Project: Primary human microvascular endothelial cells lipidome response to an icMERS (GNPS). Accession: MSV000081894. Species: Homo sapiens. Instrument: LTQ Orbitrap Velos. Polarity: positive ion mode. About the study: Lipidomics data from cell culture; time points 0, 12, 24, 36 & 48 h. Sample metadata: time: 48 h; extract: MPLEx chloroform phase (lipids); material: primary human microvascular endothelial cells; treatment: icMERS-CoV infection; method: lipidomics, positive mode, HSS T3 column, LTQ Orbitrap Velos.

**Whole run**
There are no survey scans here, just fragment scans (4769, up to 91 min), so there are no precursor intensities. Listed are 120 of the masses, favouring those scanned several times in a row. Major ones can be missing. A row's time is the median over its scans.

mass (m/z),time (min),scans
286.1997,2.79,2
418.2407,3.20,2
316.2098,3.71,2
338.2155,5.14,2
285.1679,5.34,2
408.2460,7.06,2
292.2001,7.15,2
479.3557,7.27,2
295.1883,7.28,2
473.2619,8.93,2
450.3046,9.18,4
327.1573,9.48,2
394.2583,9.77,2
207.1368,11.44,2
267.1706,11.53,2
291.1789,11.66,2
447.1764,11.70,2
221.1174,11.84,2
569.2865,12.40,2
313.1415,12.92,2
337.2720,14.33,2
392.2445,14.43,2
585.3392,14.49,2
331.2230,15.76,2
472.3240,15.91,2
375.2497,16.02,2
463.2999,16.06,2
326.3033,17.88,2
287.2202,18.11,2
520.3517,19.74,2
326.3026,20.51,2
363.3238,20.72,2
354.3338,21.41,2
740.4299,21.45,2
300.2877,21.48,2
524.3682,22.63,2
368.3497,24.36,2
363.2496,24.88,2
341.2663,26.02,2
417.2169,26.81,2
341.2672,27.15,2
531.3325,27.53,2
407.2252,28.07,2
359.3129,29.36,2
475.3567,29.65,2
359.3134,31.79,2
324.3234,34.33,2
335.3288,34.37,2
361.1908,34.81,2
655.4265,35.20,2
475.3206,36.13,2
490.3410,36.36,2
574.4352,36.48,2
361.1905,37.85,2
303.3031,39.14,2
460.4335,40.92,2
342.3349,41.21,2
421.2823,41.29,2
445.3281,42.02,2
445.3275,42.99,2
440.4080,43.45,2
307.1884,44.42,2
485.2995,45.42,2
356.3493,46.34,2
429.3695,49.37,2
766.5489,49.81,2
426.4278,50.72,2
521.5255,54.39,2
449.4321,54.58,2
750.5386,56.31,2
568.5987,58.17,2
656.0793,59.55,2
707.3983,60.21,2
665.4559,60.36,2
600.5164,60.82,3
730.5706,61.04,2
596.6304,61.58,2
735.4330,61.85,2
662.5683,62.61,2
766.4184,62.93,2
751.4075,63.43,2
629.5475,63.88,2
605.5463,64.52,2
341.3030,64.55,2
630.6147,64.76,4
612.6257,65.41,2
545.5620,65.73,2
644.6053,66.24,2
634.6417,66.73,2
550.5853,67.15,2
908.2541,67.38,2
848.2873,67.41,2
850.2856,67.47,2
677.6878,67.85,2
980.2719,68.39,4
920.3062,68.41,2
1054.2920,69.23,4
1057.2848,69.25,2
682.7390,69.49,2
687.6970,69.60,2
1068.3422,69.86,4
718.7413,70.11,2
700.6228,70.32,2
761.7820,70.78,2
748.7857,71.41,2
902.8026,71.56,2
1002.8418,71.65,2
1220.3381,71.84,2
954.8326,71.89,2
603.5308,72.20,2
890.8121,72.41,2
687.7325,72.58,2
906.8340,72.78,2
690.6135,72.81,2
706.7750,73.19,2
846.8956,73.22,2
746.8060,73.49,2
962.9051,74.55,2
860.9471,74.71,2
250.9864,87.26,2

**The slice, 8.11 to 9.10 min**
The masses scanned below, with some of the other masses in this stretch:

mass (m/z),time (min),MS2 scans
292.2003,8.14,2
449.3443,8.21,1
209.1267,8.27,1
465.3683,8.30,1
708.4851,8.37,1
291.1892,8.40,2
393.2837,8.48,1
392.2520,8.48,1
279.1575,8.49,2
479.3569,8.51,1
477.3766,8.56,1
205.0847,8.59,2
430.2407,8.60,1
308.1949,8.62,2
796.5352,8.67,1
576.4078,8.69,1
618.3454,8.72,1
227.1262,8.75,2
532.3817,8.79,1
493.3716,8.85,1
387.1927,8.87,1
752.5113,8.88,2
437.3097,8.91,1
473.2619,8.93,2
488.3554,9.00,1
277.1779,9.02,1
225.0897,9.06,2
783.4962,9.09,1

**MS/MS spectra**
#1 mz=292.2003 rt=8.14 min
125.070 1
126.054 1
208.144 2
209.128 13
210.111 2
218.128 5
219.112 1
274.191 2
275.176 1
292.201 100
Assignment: C16H26N3O2+; most likely C16H25N3O2 as [M+H]+. No structure assigned.
Peak formulas, by exact mass:
  292.201 C16H26N3O2+ (precursor)
  274.191 C16H24N3O+ (H2O lost)
  219.112 C12H15N2O2+ (C4H11N lost)
  218.128 C12H16N3O+ (C4H10O lost)
  209.128 C11H17N2O2+ (C5H9N lost)
  208.144 C11H18N3O+ (C5H8O lost)
  126.054 C6H8NO2+
  125.070 C6H9N2O+

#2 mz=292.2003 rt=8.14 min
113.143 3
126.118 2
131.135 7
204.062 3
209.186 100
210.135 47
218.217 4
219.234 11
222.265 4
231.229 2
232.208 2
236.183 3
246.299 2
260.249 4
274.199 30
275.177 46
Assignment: Ion formula C16H26N3O2+; adduct and structure open. A better scan would help confirm this.

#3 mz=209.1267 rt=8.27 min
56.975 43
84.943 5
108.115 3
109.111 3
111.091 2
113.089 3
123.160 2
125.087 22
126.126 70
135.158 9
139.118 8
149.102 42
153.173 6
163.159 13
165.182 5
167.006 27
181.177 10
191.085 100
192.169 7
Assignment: Ion formula probably C11H17N2O2+. A better scan would help confirm this. Some main peaks are unassigned, so the spectrum may be mixed.

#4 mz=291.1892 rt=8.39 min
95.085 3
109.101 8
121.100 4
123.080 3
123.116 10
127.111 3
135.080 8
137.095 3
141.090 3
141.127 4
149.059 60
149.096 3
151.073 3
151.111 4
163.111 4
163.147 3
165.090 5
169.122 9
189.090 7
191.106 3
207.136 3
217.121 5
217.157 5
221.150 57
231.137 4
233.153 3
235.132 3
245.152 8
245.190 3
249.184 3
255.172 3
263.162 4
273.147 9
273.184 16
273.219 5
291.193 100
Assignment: Small ions: 169.122 C10H17O2+, 163.147 C12H19+, 141.127 C9H17O+, 141.090 C8H13O2+, 123.116 C9H15+, 121.100 C9H13+, 109.101 C8H13+. Formula: undetermined. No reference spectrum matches.

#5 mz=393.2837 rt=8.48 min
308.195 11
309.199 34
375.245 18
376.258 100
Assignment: Ion formula probably C21H37N4O3+.
Ranked candidates for C21H33N3O3 [M+NH4]+:
  0.35 CC(C)(C)C(=O)Nc1cc(NC(=O)C(C)(C)C)cc(NC(=O)C(C)(C)C)c1
  0.18 N-[3,5-bis(3-methylbutanoylamino)phenyl]-3-methylbutanamide, CC(C)CC(=O)Nc1cc(NC(=O)CC(C)C)cc(NC(=O)CC(C)C)c1
  0.47 not listed
Peak formulas, by exact mass:
  376.258 C21H34N3O3+ (NH3 lost)
  308.195 C16H26N3O3+ (C5H11N lost)

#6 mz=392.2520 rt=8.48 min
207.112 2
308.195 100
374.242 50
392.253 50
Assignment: Ion formula C21H34N3O4+; adduct and structure open. Class: Benzene and substituted derivatives.
Peak formulas, by exact mass:
  392.253 C21H34N3O4+ (precursor)
  374.242 C21H32N3O3+ (H2O lost)
  308.195 C16H26N3O3+ (C5H8O lost)

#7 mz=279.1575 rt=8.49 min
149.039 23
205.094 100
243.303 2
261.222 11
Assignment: Ion formula C16H23O4+; adduct and structure open. A better scan would help confirm this. Some main peaks are unassigned, so the spectrum may be mixed.

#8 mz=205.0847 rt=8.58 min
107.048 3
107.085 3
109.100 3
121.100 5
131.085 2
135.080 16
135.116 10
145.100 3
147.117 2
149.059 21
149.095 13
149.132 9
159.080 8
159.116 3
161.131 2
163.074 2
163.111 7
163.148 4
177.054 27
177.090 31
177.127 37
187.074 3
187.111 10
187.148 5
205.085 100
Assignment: Ion formula probably C12H13O3+.
Ranked candidates for C12H14O4 [M+H-H2O]+:
  0.17 4-(4-ethoxyphenyl)-4-oxobutanoic acid, CCOc1ccc(C(=O)CCC(=O)O)cc1
  0.83 not listed
Peak formulas, by exact mass:
  205.085 C12H13O3+ (precursor)
  187.074 C12H11O2+ (H2O lost)
  177.090 C11H13O2+ (CO lost)
  177.054 C10H9O3+ (C2H4 lost)
  163.074 C10H11O2+ (C2H2O lost)
  159.080 C11H11O+ (CH2O2 lost)
  149.095 C10H13O+ (C2O2 lost)
  149.059 C9H9O2+ (C3H4O lost)
  135.080 C9H11O+ (C3H2O2 lost)
  131.085 C10H11+ (C2H2O3 lost)
  121.100 C9H13+ (C3O3 lost)
  107.085 C8H11+ (C4H2O3 lost)
  107.048 C7H7O+ (C5H6O2 lost)

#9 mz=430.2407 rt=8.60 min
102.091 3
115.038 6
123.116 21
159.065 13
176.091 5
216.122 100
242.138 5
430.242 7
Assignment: Ion formula C21H36NO8+; adduct and structure open. Class: Carboxylic acids and derivatives.
Peak formulas, by exact mass:
  430.242 C21H36NO8+ (precursor)
  242.138 C12H20NO4+
  216.122 C10H18NO4+
  176.091 C7H14NO4+
  159.065 C7H11O4+
  123.116 C9H15+
  115.038 C5H7O3+

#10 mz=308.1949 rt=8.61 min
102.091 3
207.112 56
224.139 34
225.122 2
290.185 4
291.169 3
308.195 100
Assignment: C16H26N3O3+; most likely C16H25N3O3 as [M+H]+. No structure assigned.
Peak formulas, by exact mass:
  308.195 C16H26N3O3+ (precursor)
  291.169 C16H23N2O3+ (NH3 lost)
  290.185 C16H24N3O2+ (H2O lost)
  224.139 C11H18N3O2+ (C5H8O lost)
  207.112 C11H15N2O2+
  102.091 C5H12NO+

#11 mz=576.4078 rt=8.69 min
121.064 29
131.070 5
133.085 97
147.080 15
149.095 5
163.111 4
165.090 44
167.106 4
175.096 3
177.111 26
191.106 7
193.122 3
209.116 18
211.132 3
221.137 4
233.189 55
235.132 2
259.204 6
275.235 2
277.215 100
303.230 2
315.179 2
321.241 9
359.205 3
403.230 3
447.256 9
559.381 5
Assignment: Tentatively Anapoe-X-114, CC(C)(C)CC(C)(C)c1ccc(OCCOCCOCCOCCOCCOCCOCCOCCO)cc1 (C30H54O9, [M+NH4]+). Class: Benzene and substituted derivatives.
Ranked candidates for C30H54O9 [M+NH4]+:
  0.61 Anapoe-X-114, CC(C)(C)CC(C)(C)c1ccc(OCCOCCOCCOCCOCCOCCOCCOCCO)cc1
  0.39 not listed
Peak formulas, by exact mass:
  559.381 C30H55O9+ (NH3 lost)
  447.256 C22H39O9+
  277.215 C18H29O2+
  259.204 C18H27O+
  233.189 C16H25O+
  221.137 C10H21O5+
  209.116 C12H17O3+
  191.106 C12H15O2+
  177.111 C8H17O4+
  167.106 C10H15O2+
  165.090 C10H13O2+
  149.095 C10H13O+
  147.080 C10H11O+
  133.085 C6H13O3+
  131.070 C6H11O3+
  121.064 C8H9O+

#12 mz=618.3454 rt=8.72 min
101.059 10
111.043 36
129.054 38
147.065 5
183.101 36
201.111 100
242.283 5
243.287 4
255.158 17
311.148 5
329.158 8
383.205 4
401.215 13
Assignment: Likely (AA-BD)3 cyclic, O=C1CCCCC(=O)OCCCCOC(=O)CCCCC(=O)OCCCCOC(=O)CCCCC(=O)OCCCCO1 (C30H48O12, [M+NH4]+). Class: Carboxylic acids and derivatives.
Ranked candidates for C30H48O12 [M+NH4]+:
  0.82 (AA-BD)3 cyclic, O=C1CCCCC(=O)OCCCCOC(=O)CCCCC(=O)OCCCCOC(=O)CCCCC(=O)OCCCCO1
  0.18 not listed
Peak formulas, by exact mass:
  401.215 C20H33O8+
  329.158 C16H25O7+
  311.148 C16H23O6+
  255.158 C14H23O4+
  242.283 C16H36N+
  201.111 C10H17O4+
  183.101 C10H15O3+
  147.065 C6H11O4+
  129.054 C6H9O3+
  111.043 C6H7O2+
  101.059 C5H9O2+

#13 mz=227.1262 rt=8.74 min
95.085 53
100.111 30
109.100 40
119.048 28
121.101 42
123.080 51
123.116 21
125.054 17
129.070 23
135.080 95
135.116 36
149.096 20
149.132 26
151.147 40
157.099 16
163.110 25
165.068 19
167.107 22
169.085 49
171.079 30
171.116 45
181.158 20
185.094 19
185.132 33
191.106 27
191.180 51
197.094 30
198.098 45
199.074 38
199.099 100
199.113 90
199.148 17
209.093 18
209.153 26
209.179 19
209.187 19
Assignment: Ion formula probably C12H19O4+.

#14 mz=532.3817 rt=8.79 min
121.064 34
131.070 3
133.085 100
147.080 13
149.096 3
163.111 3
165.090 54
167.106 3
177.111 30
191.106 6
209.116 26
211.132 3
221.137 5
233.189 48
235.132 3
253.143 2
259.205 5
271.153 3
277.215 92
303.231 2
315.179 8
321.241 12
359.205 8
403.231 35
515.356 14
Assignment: Likely CC(C)(C)CC(C)(C)c1ccc(OCCOCCOCCOCCOCCOCCOCCO)cc1 (C28H50O8, [M+NH4]+). Class: Benzene and substituted derivatives.
Ranked candidates for C28H50O8 [M+NH4]+:
  0.74 CC(C)(C)CC(C)(C)c1ccc(OCCOCCOCCOCCOCCOCCOCCO)cc1
  0.26 not listed
Peak formulas, by exact mass:
  515.356 C28H51O8+ (NH3 lost)
  403.231 C20H35O8+
  359.205 C18H31O7+
  315.179 C16H27O6+
  277.215 C18H29O2+
  259.205 C18H27O+
  233.189 C16H25O+
  209.116 C12H17O3+
  191.106 C12H15O2+
  165.090 C10H13O2+
  147.080 C10H11O+
  121.064 C8H9O+

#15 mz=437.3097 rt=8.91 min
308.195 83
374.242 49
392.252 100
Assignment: Ion formula probably C23H41N4O4+.
Peak formulas, by exact mass:
  392.252 C21H34N3O4+ (C2H7N lost)
  374.242 C21H32N3O3+
  308.195 C16H26N3O3+

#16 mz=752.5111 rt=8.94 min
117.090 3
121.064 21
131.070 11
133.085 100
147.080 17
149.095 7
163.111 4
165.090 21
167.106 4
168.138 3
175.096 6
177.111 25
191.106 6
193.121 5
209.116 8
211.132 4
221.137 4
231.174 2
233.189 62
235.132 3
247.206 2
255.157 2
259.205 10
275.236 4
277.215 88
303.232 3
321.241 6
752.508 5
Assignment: Tentatively CC(C)(C)CC(C)(C)c1ccc(OCCOCCOCCOCCOCCOCCOCCOCCOCCOCCOCCOCCO)cc1 or a related isomer (C38H70O13, [M+NH4]+).
Ranked candidates for C38H70O13 [M+NH4]+:
  0.25 CC(C)(C)CC(C)(C)c1ccc(OCCOCCOCCOCCOCCOCCOCCOCCOCCOCCOCCOCCO)cc1
  0.17 CCCCCCCCc1ccc(OCCOCCOCCOCCOCCOCCOCCOCCOCCOCCOCCOCCO)cc1
  0.58 not listed
Peak formulas, by exact mass:
  752.508 C38H74NO13+ (precursor)
  321.241 C20H33O3+
  277.215 C18H29O2+
  259.205 C18H27O+
  233.189 C16H25O+
  209.116 C12H17O3+
  193.121 C12H17O2+
  191.106 C12H15O2+
  177.111 C8H17O4+
  175.096 C8H15O4+
  165.090 C10H13O2+
  149.095 C10H13O+
  147.080 C10H11O+
  133.085 C6H13O3+
  131.070 C6H11O3+
  121.064 C8H9O+

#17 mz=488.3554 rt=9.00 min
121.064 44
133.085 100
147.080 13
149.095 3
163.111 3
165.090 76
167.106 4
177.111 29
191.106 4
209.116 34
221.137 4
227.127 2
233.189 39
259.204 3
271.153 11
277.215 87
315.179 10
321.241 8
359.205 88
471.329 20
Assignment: Likely CC(C)(C)CC(C)(C)c1ccc(OCCOCCOCCOCCOCCOCCO)cc1 (C26H46O7, [M+NH4]+). Class: Benzene and substituted derivatives.
Ranked candidates for C26H46O7 [M+NH4]+:
  0.73 CC(C)(C)CC(C)(C)c1ccc(OCCOCCOCCOCCOCCOCCO)cc1
  0.27 not listed
Peak formulas, by exact mass:
  471.329 C26H47O7+ (NH3 lost)
  359.205 C18H31O7+
  315.179 C16H27O6+
  271.153 C14H23O5+
  233.189 C16H25O+
  209.116 C12H17O3+
  165.090 C10H13O2+
  147.080 C10H11O+
  121.064 C8H9O+

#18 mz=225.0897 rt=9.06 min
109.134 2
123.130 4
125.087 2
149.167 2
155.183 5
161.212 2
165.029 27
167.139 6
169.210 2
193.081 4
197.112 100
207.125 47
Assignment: Ion formula C15H13O2+; adduct and structure open. A better scan would help confirm this. Some main peaks are unassigned, so the spectrum may be mixed.

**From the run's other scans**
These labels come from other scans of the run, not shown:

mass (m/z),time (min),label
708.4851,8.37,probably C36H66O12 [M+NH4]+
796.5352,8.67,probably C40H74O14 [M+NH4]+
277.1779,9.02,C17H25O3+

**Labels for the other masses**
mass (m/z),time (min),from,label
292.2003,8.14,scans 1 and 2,probably C16H25N3O2 [M+H]+
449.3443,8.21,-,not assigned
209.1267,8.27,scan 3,tentatively C11H17N2O2+ (the spectrum may be mixed)
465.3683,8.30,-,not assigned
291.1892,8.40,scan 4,not assigned
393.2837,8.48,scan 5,tentatively C21H37N4O3+
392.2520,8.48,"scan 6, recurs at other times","C21H34N3O4+ (perhaps background, or a peak's tail)"
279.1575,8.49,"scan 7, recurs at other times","probably C16H23O4+ (the spectrum may be mixed) (perhaps background, or a peak's tail)"
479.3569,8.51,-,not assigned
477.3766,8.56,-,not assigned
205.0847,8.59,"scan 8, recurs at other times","tentatively C12H13O3+ (perhaps background, or a peak's tail)"
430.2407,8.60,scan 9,C21H36NO8+
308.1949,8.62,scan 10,probably C16H25N3O3 [M+H]+
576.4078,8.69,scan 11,"tentatively Anapoe-X-114, C30H54O9 [M+NH4]+, usually a lab contaminant"
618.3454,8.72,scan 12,"likely (AA-BD)3 cyclic, C30H48O12 [M+NH4]+, usually a lab contaminant"
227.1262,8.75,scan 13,tentatively C12H19O4+
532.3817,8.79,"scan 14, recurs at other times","likely CC(C)(C)CC(C)(C)c1ccc(OCCOCCOCCOCCOCCOCCOCCO)cc1, C28H50O8 [M+NH4]+, usually a lab contaminant (perhaps background, or a peak's tail)"
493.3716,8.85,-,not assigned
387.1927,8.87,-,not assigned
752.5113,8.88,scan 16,"tentatively CC(C)(C)CC(C)(C)c1ccc(OCCOCCOCCOCCOCCOCCOCCOCCOCCOCCOCCOCCO)cc1 or an isomer, C38H70O13 [M+NH4]+, usually a lab contaminant"
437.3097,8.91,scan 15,tentatively C23H41N4O4+
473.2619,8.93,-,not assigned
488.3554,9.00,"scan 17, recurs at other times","likely CC(C)(C)CC(C)(C)c1ccc(OCCOCCOCCOCCOCCOCCO)cc1, C26H46O7 [M+NH4]+, usually a lab contaminant (perhaps background, or a peak's tail)"
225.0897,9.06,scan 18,probably C15H13O2+ (the spectrum may be mixed)
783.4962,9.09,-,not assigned